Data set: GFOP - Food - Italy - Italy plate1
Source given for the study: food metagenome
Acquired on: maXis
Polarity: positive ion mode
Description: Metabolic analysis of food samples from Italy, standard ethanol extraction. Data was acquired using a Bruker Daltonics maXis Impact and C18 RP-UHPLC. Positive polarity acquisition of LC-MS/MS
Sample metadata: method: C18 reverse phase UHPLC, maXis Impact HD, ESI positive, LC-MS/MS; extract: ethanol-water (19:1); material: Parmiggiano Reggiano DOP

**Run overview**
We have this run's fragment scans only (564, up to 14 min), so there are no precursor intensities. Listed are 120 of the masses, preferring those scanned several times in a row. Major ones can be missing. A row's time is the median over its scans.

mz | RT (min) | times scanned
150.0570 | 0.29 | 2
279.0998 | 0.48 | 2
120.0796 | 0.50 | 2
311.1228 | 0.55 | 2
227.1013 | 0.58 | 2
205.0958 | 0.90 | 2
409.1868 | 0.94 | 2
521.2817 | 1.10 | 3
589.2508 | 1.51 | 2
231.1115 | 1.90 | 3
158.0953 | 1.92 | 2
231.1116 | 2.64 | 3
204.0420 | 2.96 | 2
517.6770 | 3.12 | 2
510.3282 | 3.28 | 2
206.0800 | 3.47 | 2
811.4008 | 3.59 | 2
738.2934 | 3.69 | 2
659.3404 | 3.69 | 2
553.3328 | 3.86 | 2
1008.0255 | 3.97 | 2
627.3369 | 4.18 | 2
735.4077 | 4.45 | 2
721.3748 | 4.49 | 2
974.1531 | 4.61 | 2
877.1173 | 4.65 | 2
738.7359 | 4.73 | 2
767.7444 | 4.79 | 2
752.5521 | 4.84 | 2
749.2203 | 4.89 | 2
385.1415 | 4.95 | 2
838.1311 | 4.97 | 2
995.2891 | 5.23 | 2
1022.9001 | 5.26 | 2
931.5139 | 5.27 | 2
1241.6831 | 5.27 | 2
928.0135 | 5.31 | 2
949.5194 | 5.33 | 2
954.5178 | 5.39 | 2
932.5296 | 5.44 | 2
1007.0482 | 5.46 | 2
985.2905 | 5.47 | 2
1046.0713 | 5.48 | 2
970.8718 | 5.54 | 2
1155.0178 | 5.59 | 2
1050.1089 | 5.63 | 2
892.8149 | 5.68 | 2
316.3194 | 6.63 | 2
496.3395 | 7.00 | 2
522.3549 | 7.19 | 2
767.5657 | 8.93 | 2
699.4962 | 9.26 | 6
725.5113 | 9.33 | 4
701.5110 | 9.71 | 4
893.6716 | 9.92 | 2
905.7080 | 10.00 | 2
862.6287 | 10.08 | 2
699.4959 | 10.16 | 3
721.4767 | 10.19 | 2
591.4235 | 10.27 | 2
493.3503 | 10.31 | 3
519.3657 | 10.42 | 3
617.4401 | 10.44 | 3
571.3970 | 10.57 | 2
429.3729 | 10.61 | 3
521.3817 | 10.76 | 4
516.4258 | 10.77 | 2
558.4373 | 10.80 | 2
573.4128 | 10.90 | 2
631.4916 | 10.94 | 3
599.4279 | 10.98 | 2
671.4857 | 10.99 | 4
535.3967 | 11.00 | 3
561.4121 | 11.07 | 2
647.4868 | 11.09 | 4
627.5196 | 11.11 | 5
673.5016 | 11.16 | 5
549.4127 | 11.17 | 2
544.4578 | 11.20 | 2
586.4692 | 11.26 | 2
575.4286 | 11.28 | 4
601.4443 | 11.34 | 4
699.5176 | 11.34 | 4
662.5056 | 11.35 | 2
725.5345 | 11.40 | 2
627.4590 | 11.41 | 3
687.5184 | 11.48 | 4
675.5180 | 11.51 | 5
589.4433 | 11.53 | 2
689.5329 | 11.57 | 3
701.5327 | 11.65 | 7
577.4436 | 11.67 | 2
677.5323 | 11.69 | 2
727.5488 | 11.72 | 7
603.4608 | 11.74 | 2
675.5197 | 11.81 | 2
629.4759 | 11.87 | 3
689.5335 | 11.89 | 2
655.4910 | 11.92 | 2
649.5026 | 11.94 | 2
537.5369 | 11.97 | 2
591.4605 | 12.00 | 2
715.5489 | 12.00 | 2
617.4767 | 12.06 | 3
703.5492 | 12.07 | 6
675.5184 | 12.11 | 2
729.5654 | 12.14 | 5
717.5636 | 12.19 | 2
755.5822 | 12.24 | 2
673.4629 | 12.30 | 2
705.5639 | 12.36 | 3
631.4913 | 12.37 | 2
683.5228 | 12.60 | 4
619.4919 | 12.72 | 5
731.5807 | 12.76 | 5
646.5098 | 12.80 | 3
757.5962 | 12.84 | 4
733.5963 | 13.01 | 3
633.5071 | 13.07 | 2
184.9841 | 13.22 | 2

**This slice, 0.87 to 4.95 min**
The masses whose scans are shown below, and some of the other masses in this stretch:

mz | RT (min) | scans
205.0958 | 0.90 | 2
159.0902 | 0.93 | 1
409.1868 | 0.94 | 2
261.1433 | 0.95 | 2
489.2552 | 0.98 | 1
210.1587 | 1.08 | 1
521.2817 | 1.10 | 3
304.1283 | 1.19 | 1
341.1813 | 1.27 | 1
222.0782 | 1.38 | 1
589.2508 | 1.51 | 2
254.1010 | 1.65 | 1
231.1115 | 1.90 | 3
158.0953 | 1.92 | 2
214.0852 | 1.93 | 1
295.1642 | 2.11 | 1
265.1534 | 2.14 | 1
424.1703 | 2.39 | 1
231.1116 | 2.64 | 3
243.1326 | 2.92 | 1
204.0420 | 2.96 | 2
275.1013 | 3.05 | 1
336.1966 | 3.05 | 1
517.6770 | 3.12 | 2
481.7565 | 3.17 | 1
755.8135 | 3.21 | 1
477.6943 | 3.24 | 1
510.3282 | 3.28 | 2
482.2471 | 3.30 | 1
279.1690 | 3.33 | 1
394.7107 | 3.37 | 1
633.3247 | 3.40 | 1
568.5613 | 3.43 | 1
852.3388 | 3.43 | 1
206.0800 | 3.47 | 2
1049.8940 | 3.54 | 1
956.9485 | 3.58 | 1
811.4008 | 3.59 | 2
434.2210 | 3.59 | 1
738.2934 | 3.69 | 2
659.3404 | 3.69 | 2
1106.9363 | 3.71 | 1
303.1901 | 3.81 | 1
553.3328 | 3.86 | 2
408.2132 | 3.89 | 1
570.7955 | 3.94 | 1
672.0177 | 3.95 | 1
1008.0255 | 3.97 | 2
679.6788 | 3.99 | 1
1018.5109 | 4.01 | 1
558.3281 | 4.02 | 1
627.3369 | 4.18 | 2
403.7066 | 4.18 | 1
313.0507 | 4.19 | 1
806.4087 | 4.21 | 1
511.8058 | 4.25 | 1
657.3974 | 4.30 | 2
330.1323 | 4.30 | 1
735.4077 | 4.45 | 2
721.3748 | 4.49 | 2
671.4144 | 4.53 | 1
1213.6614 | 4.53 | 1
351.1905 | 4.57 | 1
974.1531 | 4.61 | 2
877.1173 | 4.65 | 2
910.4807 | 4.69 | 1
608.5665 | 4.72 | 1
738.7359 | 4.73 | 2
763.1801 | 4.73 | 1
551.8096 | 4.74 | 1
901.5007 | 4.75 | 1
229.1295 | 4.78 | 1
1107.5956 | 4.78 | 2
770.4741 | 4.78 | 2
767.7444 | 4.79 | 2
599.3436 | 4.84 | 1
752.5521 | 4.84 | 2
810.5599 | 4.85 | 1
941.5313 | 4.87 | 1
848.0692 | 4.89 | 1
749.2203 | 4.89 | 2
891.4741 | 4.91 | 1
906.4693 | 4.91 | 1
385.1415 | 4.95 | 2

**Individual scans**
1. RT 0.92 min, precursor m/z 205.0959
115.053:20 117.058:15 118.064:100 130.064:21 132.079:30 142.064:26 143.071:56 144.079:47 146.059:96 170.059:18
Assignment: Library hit: Tryptophan; C11H12N2O2; [M+H]+; NC(Cc1c[nH]c2ccccc12)C(=O)O. No standard was run, so an isomer is possible. (Organoheterocyclic compounds > Indoles and derivatives).
Peaks: 170.059 C11H8NO+ | 146.059 C9H8NO+ | 144.079 C10H10N+ | 142.064 C10H8N+ | 132.079 C9H10N+ | 130.064 C9H8N+ indolylmethyl (quinolinium) | 118.064 C8H8N+ | 115.053 C9H7+

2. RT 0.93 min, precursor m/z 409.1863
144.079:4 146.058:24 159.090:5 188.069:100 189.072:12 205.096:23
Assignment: Elutes with scan 1, and together they fit one molecule, C11H12N2O2, as [M+H]+ there and [2M+H]+ here. That would make the ion C22H25N4O4+.
Peaks: 205.096 C11H13N2O2+ | 188.069 C11H10NO2+ | 159.090 C10H11N2+ | 146.058 C9H8NO+ | 144.079 C10H10N+

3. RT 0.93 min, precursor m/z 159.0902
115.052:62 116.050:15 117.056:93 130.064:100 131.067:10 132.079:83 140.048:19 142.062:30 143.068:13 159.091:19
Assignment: Likely formula C10H10N2 ([M+H]+, ion C10H11N2+). (p = 0.94). Likely class: Indoles and derivatives.
Chance of each structure for C10H10N2 [M+H]+: 39% 1,2,3,4-tetrahydropyrrolo[2,3-b]indole, c1ccc2c3c([nH]c2c1)NCC3 | 10% 3-(aziridin-2-yl)-1H-indole, c1ccc2c(C3CN3)c[nH]c2c1 | 6% 2-(1H-indol-3-yl)ethanimine, N=CCc1c[nH]c2ccccc12 | 45% none of these
Peaks: 159.091 C10H11N2+ precursor | 142.062 C10H8N+ | 132.079 C9H10N+ | 130.064 C9H8N+ | 116.050 C8H6N+ | 115.052 C9H7+

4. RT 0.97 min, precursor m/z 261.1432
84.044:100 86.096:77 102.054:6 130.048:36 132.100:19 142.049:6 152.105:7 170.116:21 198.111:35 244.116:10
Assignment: Level 2: gamma-Glutamylleucine | C11H20N2O5 | [M+H]+ | CC(C)CC(NC(=O)CCC(N)C(=O)O)C(=O)O No standard was run, so an isomer is possible. Class: Carboxylic acids and derivatives.
Peaks: 198.111 C10H16NO3+ | 170.116 C9H16NO2+ | 152.105 C9H14NO+ | 142.049 C6H8NO3+ | 132.100 C6H14NO2+ | 130.048 C5H8NO3+ | 86.096 C5H12N+ | 84.044 C4H6NO+

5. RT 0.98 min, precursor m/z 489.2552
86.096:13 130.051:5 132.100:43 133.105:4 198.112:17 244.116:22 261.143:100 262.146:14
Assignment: Ion formula C21H37N4O9+; adduct and structure open. (p = 0.96).
Peaks: 261.143 C11H21N2O5+ | 244.116 C11H18NO5+ | 198.112 C10H16NO3+ | 132.100 C6H14NO2+ | 86.096 C5H12N+

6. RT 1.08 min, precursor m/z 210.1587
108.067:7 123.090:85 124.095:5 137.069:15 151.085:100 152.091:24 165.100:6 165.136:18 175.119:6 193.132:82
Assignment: Best ion formula, uncertain: C11H20N3O+. (p = 0.62).
Peaks: 193.132 C11H17N2O+ | 165.136 C10H17N2+ | 165.100 C9H13N2O+ | 151.085 C8H11N2O+ | 137.069 C7H9N2O+ | 123.090 C7H11N2+

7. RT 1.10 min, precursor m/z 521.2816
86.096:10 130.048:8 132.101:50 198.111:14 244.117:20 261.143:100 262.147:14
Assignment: Ion formula C22H41N4O10+; adduct and structure open. (p = 0.99). Likely class: Carboxylic acids and derivatives.
Peaks: 261.143 C11H21N2O5+ | 244.117 C11H18NO5+ | 198.111 C10H16NO3+ | 132.101 C6H14NO2+ | 130.048 C5H8NO3+ | 86.096 C5H12N+

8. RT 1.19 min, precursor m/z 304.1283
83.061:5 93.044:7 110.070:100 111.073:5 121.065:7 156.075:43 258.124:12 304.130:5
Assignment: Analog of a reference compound (O=C(Cc1ccccc1)NC(Cc1cnc[nH]1)C(=O)O); mass difference +30.0106, +CH2O. So [M+H]+ of C15H17N3O4.
Peaks: 304.130 C15H18N3O4+ precursor | 258.124 C14H16N3O2+ | 156.075 C6H10N3O2+ | 121.065 C8H9O+ | 110.070 C5H8N3+ | 93.044 C5H5N2+ | 83.061 C4H7N2+

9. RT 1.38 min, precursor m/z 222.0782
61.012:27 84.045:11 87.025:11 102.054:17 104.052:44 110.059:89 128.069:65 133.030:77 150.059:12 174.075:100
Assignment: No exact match. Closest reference: Met-C4:0, CCCC(=O)NC(CCSC)C(=O)O ([M+H]+ 220.1002), shifted by +1.9793 (+O -CH2). So [M+H]+ of C8H15NO4S. Treat the relationship as a lead only.
Peaks: 174.075 C7H12NO4+ | 133.030 C5H9O2S+ | 128.069 C6H10NO2+ | 104.052 C4H10NS+ | 102.054 C4H8NO2+ | 87.025 C4H7S+ | 84.045 C4H6NO+

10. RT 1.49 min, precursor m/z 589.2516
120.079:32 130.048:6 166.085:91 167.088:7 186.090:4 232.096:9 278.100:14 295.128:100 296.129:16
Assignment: Ion formula C28H37N4O10+; adduct and structure open. (p = 1.00). Likely class: Carboxylic acids and derivatives.
Peaks: 278.100 C14H16NO5+ | 232.096 C13H14NO3+ | 186.090 C12H12NO+ | 166.085 C9H12NO2+ | 130.048 C5H8NO3+ | 120.079 C8H10N+

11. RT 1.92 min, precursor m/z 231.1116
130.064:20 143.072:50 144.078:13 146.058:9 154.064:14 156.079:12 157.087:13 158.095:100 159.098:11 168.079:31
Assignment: Tetrahydroharman-3-carboxylic acid, C13H14N2O2, [M+H]+, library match (level 2). SMILES CC1NC(C(=O)O)Cc2c1[nH]c1ccccc21 A positional isomer or stereoisomer could give the same spectrum. Belongs to Alkaloids and derivatives / Harmala alkaloids.
Peaks: 168.079 C12H10N+ | 158.095 C11H12N+ | 156.079 C11H10N+ | 154.064 C11H8N+ | 146.058 C9H8NO+ | 130.064 C9H8N+ indolylmethyl (quinolinium)

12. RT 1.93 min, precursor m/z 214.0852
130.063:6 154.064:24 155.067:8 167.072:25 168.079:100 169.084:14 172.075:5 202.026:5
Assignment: Appears at about the same time as scan 11, and the two masses fit one molecule, C13H14N2O2, as [M+H]+ there and [M+H-NH3]+ here. The ion is then C13H12NO2+.
Chance of each structure for C13H11NO2 [M+H]+: 7% 5-(1H-indol-3-yl)penta-2,4-dienoic acid, O=C(O)C=CC=Cc1c[nH]c2ccccc12 | 5% 2-(3H-pyrrolo[1,2-a]indol-3-yl)acetic acid, O=C(O)CC1C=Cn2c1cc1ccccc12 | 88% none of these
Peaks: 172.075 C11H10NO+ | 168.079 C12H10N+ | 154.064 C11H8N+

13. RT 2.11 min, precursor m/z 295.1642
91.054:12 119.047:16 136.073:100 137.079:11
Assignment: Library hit: H-Tyr-Leu-OH; C15H22N2O4; [M+H]+; CC(C)CC(NC(=O)C(N)Cc1ccc(O)cc1)C(=O)O. Could also be H-Tyr-Ile-OH (CCC(C)C(NC(=O)C(N)Cc1ccc(O)cc1)C(=O)O). Class: Organic acids and derivatives > Carboxylic acids and derivatives.
Peaks: 136.073 C8H10NO+ | 119.047 C8H7O+ | 91.054 C7H7+

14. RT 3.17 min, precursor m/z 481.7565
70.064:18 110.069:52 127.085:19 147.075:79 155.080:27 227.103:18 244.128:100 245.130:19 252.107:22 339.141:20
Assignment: Fragments with one fitting formula: 70.064 C4H8N+. Often a marker: 70.064 (proline immonium); isomers are possible.

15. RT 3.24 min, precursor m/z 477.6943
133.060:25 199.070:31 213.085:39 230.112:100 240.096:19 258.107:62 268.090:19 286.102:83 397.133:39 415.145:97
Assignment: No annotation.

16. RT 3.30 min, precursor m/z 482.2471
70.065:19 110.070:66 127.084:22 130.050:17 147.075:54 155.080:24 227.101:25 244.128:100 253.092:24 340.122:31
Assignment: Fragments with one fitting formula: 70.065 C4H8N+. Often a marker: 70.065 (proline immonium); isomers are possible.

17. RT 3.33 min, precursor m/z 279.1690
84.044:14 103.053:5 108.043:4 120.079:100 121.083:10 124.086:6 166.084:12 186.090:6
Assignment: [M+H]+ of C15H22N2O3; a weak lead is H-Phe-Leu-OH, CC(C)CC(NC(=O)C(N)Cc1ccccc1)C(=O)O or something close to it. (p = 0.52). Likely class: Carboxylic acids and derivatives.
Peaks: 186.090 C12H12NO+ | 166.084 C9H12NO2+ | 120.079 C8H10N+ | 108.043 C6H6NO+ | 103.053 C8H7+ | 84.044 C4H6NO+

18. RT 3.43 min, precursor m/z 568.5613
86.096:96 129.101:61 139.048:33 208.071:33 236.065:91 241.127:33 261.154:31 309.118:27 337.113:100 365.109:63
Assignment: Fragments with one fitting formula: 86.096 C5H12N+. Often a marker: 86.096 (leucine or isoleucine immonium); isomers are possible.

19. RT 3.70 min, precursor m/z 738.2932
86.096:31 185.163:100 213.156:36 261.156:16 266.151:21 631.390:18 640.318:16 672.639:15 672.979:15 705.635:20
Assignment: Mass differences fit H3PO4 to 640.318. Fragments with one fitting formula: 86.096 C5H12N+. Often a marker: 86.096 (leucine or isoleucine immonium); isomers are possible.

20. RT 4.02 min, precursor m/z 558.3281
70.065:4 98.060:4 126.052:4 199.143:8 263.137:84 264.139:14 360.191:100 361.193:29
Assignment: [M+H]+ of C29H43N5O6; probably CC(C)C(N)C(=O)NC(C(=O)N1CCCC1C(=O)N1CCCC1C(=O)NC(Cc1ccccc1)C(=O)O)C(C)C or a near isomer. (p = 0.79). Likely class: Polypeptides.
Peaks: 360.191 C19H26N3O4+ | 263.137 C14H19N2O3+ | 199.143 C10H19N2O2+ | 98.060 C5H8NO+ | 70.065 C4H8N+

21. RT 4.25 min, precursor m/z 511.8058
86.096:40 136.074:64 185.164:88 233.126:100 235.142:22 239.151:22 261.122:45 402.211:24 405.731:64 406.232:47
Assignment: Fragments with one fitting formula: 86.096 C5H12N+. Often a marker: 86.096 (leucine or isoleucine immonium); isomers are possible.

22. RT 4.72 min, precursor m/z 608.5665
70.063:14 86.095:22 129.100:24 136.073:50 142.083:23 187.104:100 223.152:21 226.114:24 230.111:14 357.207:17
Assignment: Fragments with one fitting formula: 86.095 C5H12N+, 70.063 C4H8N+. Often a marker: 86.095 (leucine or isoleucine immonium); isomers are possible.

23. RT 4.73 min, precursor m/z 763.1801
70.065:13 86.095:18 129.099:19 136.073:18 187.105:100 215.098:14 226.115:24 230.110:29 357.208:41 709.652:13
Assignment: Fragments with one fitting formula: 86.095 C5H12N+, 70.065 C4H8N+. Often a marker: 86.095 (leucine or isoleucine immonium); isomers are possible.

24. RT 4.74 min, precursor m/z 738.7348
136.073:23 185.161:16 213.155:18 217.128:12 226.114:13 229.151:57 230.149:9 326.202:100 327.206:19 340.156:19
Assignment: Unassigned.

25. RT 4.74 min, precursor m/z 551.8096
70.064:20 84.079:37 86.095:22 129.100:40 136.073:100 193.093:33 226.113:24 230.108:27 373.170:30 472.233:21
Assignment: Fragments with one fitting formula: 86.095 C5H12N+, 84.079 C5H10N+, 70.064 C4H8N+. Often a marker: 86.095 (leucine or isoleucine immonium), 84.079 (lysine or pipecolate immonium), 70.064 (proline immonium); isomers are possible.

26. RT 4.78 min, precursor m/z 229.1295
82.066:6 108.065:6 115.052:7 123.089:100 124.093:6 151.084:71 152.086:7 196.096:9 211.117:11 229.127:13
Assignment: Mass differences fit H2O to 211.117. Fragments with one fitting formula: 82.066 C5H8N+.

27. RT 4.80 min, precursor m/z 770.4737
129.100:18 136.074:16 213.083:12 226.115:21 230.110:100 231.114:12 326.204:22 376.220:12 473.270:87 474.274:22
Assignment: Likely formula C40H63N7O8 ([M+H]+, ion C40H64N7O8+). (p = 0.87). Likely class: Polypeptides. A better scan would help confirm this.
Chance of each structure for C40H63N7O8 [M+H]+: 13% CC(C)CC(NC(=O)C(Cc1ccccc1)NC(=O)C1CCCN1C(=O)C1CCCN1C(=O)C(NC(=O)C(NC(=O)C(N)C(C)C)C(C)C)C(C)C)C(=O)O (in silico) | 87% none of these
Peaks: 136.074 C8H10NO+

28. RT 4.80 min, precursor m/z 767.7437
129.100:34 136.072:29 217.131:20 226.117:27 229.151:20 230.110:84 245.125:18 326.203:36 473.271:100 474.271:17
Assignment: Unknown.

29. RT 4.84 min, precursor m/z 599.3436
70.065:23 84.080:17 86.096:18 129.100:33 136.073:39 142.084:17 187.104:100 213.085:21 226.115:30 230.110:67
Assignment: Fragments with one fitting formula: 86.096 C5H12N+, 84.080 C5H10N+, 70.065 C4H8N+. Often a marker: 86.096 (leucine or isoleucine immonium), 84.080 (lysine or pipecolate immonium), 70.065 (proline immonium); isomers are possible.

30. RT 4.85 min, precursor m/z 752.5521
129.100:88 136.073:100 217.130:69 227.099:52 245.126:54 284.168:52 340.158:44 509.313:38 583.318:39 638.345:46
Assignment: Unknown.

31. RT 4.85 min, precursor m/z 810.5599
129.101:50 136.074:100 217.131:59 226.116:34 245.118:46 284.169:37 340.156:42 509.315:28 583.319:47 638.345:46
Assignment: No confident match or formula.

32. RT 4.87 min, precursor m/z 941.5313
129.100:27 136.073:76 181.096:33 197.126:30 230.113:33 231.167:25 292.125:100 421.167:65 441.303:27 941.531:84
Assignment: No annotation.

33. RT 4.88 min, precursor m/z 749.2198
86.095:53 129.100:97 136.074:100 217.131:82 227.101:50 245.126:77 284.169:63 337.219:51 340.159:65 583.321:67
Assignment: Fragments with one fitting formula: 86.095 C5H12N+. Often a marker: 86.095 (leucine or isoleucine immonium); isomers are possible.

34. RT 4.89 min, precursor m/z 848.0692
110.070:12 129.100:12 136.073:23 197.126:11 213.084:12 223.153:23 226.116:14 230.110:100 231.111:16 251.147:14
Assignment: Not annotated.

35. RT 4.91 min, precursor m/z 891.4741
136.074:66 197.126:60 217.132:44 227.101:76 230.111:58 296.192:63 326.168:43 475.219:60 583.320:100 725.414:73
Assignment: Unassigned.

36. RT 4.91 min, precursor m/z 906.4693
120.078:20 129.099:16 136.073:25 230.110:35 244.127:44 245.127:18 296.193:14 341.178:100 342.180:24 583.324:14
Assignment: Best ion formula, uncertain: C40H64N11O13+. The call may need more than this one scan. (p = 0.57).
Peaks: 245.127 C14H17N2O2+ | 120.078 C8H10N+

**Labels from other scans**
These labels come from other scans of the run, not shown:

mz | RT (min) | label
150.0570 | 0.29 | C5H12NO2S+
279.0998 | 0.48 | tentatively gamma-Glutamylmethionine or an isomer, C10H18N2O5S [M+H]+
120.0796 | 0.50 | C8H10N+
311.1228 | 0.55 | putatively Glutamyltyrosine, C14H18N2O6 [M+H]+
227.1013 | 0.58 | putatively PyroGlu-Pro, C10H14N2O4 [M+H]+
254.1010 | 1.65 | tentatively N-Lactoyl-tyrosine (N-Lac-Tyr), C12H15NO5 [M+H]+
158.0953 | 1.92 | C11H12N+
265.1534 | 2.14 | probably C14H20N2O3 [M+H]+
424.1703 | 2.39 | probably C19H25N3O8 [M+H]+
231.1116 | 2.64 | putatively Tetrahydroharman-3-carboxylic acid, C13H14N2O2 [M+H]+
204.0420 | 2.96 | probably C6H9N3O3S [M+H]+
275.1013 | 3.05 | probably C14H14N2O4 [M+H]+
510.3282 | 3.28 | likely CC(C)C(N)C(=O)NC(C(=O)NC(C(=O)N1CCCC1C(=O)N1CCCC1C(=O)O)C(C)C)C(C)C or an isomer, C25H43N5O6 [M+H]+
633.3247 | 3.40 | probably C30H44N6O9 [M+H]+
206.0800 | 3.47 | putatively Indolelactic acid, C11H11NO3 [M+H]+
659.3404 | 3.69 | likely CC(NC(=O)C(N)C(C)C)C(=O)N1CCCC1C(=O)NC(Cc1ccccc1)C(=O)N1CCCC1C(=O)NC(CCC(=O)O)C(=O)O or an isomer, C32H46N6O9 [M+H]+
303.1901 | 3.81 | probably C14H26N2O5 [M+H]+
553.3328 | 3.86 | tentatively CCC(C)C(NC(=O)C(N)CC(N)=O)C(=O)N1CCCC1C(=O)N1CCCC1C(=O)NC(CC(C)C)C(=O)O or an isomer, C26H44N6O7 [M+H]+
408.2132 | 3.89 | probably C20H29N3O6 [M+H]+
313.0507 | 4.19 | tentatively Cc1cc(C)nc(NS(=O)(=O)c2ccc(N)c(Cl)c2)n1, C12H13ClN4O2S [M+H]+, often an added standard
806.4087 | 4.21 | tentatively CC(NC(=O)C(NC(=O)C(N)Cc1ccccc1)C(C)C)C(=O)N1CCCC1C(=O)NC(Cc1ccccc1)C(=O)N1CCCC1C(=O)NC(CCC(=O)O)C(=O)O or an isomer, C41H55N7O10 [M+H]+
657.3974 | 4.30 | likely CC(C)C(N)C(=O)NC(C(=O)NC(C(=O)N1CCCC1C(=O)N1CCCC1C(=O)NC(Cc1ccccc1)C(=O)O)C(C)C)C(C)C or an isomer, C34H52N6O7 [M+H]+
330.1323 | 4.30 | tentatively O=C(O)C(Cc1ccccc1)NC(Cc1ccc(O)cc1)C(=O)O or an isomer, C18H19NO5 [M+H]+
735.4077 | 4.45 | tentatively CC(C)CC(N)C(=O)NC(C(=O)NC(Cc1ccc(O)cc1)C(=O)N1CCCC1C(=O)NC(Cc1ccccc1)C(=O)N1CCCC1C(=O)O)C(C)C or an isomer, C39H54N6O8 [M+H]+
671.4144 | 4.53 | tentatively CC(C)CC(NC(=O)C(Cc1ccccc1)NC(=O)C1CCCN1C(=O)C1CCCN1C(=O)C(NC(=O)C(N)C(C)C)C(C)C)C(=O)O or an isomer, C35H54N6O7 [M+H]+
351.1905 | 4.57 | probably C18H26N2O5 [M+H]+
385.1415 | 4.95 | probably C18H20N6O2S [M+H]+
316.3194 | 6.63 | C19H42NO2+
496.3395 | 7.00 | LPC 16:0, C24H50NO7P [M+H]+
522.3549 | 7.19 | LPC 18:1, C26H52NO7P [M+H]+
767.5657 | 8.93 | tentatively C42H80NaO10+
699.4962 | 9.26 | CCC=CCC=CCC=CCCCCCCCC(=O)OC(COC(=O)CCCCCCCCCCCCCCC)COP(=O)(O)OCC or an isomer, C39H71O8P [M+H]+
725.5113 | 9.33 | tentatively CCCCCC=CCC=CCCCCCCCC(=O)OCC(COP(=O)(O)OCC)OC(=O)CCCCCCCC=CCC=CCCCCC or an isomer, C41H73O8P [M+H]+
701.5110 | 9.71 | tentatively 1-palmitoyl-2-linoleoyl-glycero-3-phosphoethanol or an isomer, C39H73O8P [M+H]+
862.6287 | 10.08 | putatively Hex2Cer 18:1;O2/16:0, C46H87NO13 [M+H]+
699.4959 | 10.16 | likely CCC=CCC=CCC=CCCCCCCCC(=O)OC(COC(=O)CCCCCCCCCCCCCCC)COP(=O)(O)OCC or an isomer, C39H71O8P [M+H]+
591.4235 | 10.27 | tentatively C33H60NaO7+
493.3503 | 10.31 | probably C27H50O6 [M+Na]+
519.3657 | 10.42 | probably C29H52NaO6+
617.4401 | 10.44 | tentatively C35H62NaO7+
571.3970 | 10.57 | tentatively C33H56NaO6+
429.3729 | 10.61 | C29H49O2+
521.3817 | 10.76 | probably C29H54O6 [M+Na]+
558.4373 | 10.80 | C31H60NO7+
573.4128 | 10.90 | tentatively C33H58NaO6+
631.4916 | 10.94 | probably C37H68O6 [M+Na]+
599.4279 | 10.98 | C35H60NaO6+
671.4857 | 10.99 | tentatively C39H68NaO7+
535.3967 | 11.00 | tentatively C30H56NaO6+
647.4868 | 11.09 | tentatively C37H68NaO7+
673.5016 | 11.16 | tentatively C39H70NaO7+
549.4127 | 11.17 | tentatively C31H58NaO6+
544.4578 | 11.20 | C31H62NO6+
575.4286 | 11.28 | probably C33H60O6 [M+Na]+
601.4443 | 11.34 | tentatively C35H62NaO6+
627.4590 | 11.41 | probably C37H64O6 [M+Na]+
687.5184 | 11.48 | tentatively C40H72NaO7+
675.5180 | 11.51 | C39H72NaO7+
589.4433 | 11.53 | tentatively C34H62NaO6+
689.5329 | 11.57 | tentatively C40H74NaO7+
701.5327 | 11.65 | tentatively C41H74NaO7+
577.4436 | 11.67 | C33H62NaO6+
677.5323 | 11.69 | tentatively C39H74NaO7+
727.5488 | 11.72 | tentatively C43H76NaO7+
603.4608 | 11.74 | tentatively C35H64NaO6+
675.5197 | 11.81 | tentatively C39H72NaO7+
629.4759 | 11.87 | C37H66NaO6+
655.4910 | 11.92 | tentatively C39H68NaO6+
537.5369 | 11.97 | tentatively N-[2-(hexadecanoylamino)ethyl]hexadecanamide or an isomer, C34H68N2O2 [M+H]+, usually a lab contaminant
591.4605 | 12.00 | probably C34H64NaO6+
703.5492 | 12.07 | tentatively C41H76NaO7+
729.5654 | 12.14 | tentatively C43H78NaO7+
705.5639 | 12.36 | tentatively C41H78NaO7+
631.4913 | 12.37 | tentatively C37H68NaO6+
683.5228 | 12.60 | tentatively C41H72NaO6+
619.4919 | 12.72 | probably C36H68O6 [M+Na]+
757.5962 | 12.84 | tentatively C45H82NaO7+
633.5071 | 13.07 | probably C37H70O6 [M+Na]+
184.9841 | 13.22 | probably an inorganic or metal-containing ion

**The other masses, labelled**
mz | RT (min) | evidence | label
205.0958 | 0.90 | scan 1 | putatively Tryptophan, C11H12N2O2 [M+H]+
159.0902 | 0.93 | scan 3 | probably C10H10N2 [M+H]+
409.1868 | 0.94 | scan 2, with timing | probably [2M+H]+ of the molecule that gives 205.0958 (putatively Tryptophan)
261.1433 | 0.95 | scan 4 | putatively gamma-Glutamylleucine or an isomer, C11H20N2O5 [M+H]+
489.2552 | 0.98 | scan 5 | C21H37N4O9+
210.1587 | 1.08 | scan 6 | tentatively C11H20N3O+
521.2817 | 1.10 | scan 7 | C22H41N4O10+
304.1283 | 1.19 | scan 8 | probably C15H17N3O4 [M+H]+
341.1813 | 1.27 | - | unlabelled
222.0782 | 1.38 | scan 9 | probably C8H15NO4S [M+H]+
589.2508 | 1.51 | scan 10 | C28H37N4O10+
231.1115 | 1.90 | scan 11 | putatively Tetrahydroharman-3-carboxylic acid, C13H14N2O2 [M+H]+
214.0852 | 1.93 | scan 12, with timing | probably [M+H-NH3]+ of the molecule that gives 231.1115 (putatively Tetrahydroharman-3-carboxylic acid)
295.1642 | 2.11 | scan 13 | putatively H-Tyr-Leu-OH or an isomer, C15H22N2O4 [M+H]+
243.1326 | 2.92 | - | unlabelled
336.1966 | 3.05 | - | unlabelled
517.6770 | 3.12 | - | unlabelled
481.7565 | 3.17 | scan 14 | unlabelled
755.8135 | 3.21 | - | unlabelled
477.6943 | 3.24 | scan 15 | unlabelled
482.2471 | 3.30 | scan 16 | unlabelled
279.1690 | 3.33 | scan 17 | tentatively H-Phe-Leu-OH or an isomer, C15H22N2O3 [M+H]+
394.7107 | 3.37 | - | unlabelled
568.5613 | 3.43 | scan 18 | unlabelled
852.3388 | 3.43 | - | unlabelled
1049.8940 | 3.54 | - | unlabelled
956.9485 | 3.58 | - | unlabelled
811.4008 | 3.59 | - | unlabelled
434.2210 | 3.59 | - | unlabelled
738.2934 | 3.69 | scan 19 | unlabelled
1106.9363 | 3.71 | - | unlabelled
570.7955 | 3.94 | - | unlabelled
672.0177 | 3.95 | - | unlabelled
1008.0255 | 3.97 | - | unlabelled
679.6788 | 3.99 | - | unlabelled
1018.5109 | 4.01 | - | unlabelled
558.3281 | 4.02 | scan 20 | likely CC(C)C(N)C(=O)NC(C(=O)N1CCCC1C(=O)N1CCCC1C(=O)NC(Cc1ccccc1)C(=O)O)C(C)C or an isomer, C29H43N5O6 [M+H]+
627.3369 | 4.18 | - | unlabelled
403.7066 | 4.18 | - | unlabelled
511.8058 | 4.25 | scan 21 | unlabelled
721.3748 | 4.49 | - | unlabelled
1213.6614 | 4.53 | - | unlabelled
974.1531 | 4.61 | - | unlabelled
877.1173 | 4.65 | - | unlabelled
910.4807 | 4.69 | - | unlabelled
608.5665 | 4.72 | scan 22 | unlabelled
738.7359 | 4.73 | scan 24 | unlabelled
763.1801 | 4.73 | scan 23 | unlabelled
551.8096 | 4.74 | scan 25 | unlabelled
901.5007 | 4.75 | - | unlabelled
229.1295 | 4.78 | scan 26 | unlabelled
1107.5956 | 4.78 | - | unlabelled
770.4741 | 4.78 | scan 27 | probably C40H63N7O8 [M+H]+
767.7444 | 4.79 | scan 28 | unlabelled
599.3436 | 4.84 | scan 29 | unlabelled
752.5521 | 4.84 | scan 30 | unlabelled
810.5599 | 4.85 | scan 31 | unlabelled
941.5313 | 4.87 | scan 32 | unlabelled
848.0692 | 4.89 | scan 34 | unlabelled
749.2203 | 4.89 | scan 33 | unlabelled
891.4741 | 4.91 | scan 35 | unlabelled
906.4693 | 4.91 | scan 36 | tentatively C40H64N11O13+
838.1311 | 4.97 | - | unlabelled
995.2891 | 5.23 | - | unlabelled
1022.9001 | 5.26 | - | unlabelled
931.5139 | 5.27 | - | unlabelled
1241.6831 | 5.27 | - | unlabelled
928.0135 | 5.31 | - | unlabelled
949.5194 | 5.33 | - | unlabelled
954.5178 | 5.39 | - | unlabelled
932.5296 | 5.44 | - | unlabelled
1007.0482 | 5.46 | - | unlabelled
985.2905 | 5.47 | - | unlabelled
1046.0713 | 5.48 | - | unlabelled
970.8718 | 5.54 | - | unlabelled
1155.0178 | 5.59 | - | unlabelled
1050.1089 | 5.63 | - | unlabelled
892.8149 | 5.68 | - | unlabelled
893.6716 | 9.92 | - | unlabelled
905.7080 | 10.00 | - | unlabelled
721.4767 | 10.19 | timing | probably [M+Na]+ of the molecule that gives 699.4959 (C39H71O8P)
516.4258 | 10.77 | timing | probably [M+NH4]+ of the molecule that gives 521.3817 (C29H54O6)
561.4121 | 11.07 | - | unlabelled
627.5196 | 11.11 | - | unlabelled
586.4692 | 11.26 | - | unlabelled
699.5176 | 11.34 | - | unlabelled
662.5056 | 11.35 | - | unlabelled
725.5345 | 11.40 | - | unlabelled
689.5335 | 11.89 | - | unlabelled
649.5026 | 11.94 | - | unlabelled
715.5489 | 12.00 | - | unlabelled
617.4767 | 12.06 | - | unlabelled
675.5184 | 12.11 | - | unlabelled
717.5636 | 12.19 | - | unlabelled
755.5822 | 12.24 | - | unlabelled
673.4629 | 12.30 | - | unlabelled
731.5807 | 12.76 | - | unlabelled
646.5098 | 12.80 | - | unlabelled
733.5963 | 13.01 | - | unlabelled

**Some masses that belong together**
- At 0.90 min, 2 masses probably come from one molecule, putatively Tryptophan (C11H12N2O2): 205.0958 [M+H]+ and 409.1868 [2M+H]+.
- At 1.90 min, 2 masses probably come from one molecule, putatively Tetrahydroharman-3-carboxylic acid (C13H14N2O2): 231.1115 [M+H]+ and 214.0852 [M+H-NH3]+.
- At 10.16 min, 2 masses probably come from one molecule, likely CCC=CCC=CCC=CCCCCCCCC(=O)OC(COC(=O)CCCCCCCCCCCCCCC)COP(=O)(O)OCC or an isomer (C39H71O8P): 699.4959 [M+H]+ and 721.4767 [M+Na]+.
- At 10.76 min, 2 masses probably come from one molecule, C29H54O6: 521.3817 [M+Na]+ and 516.4258 [M+NH4]+.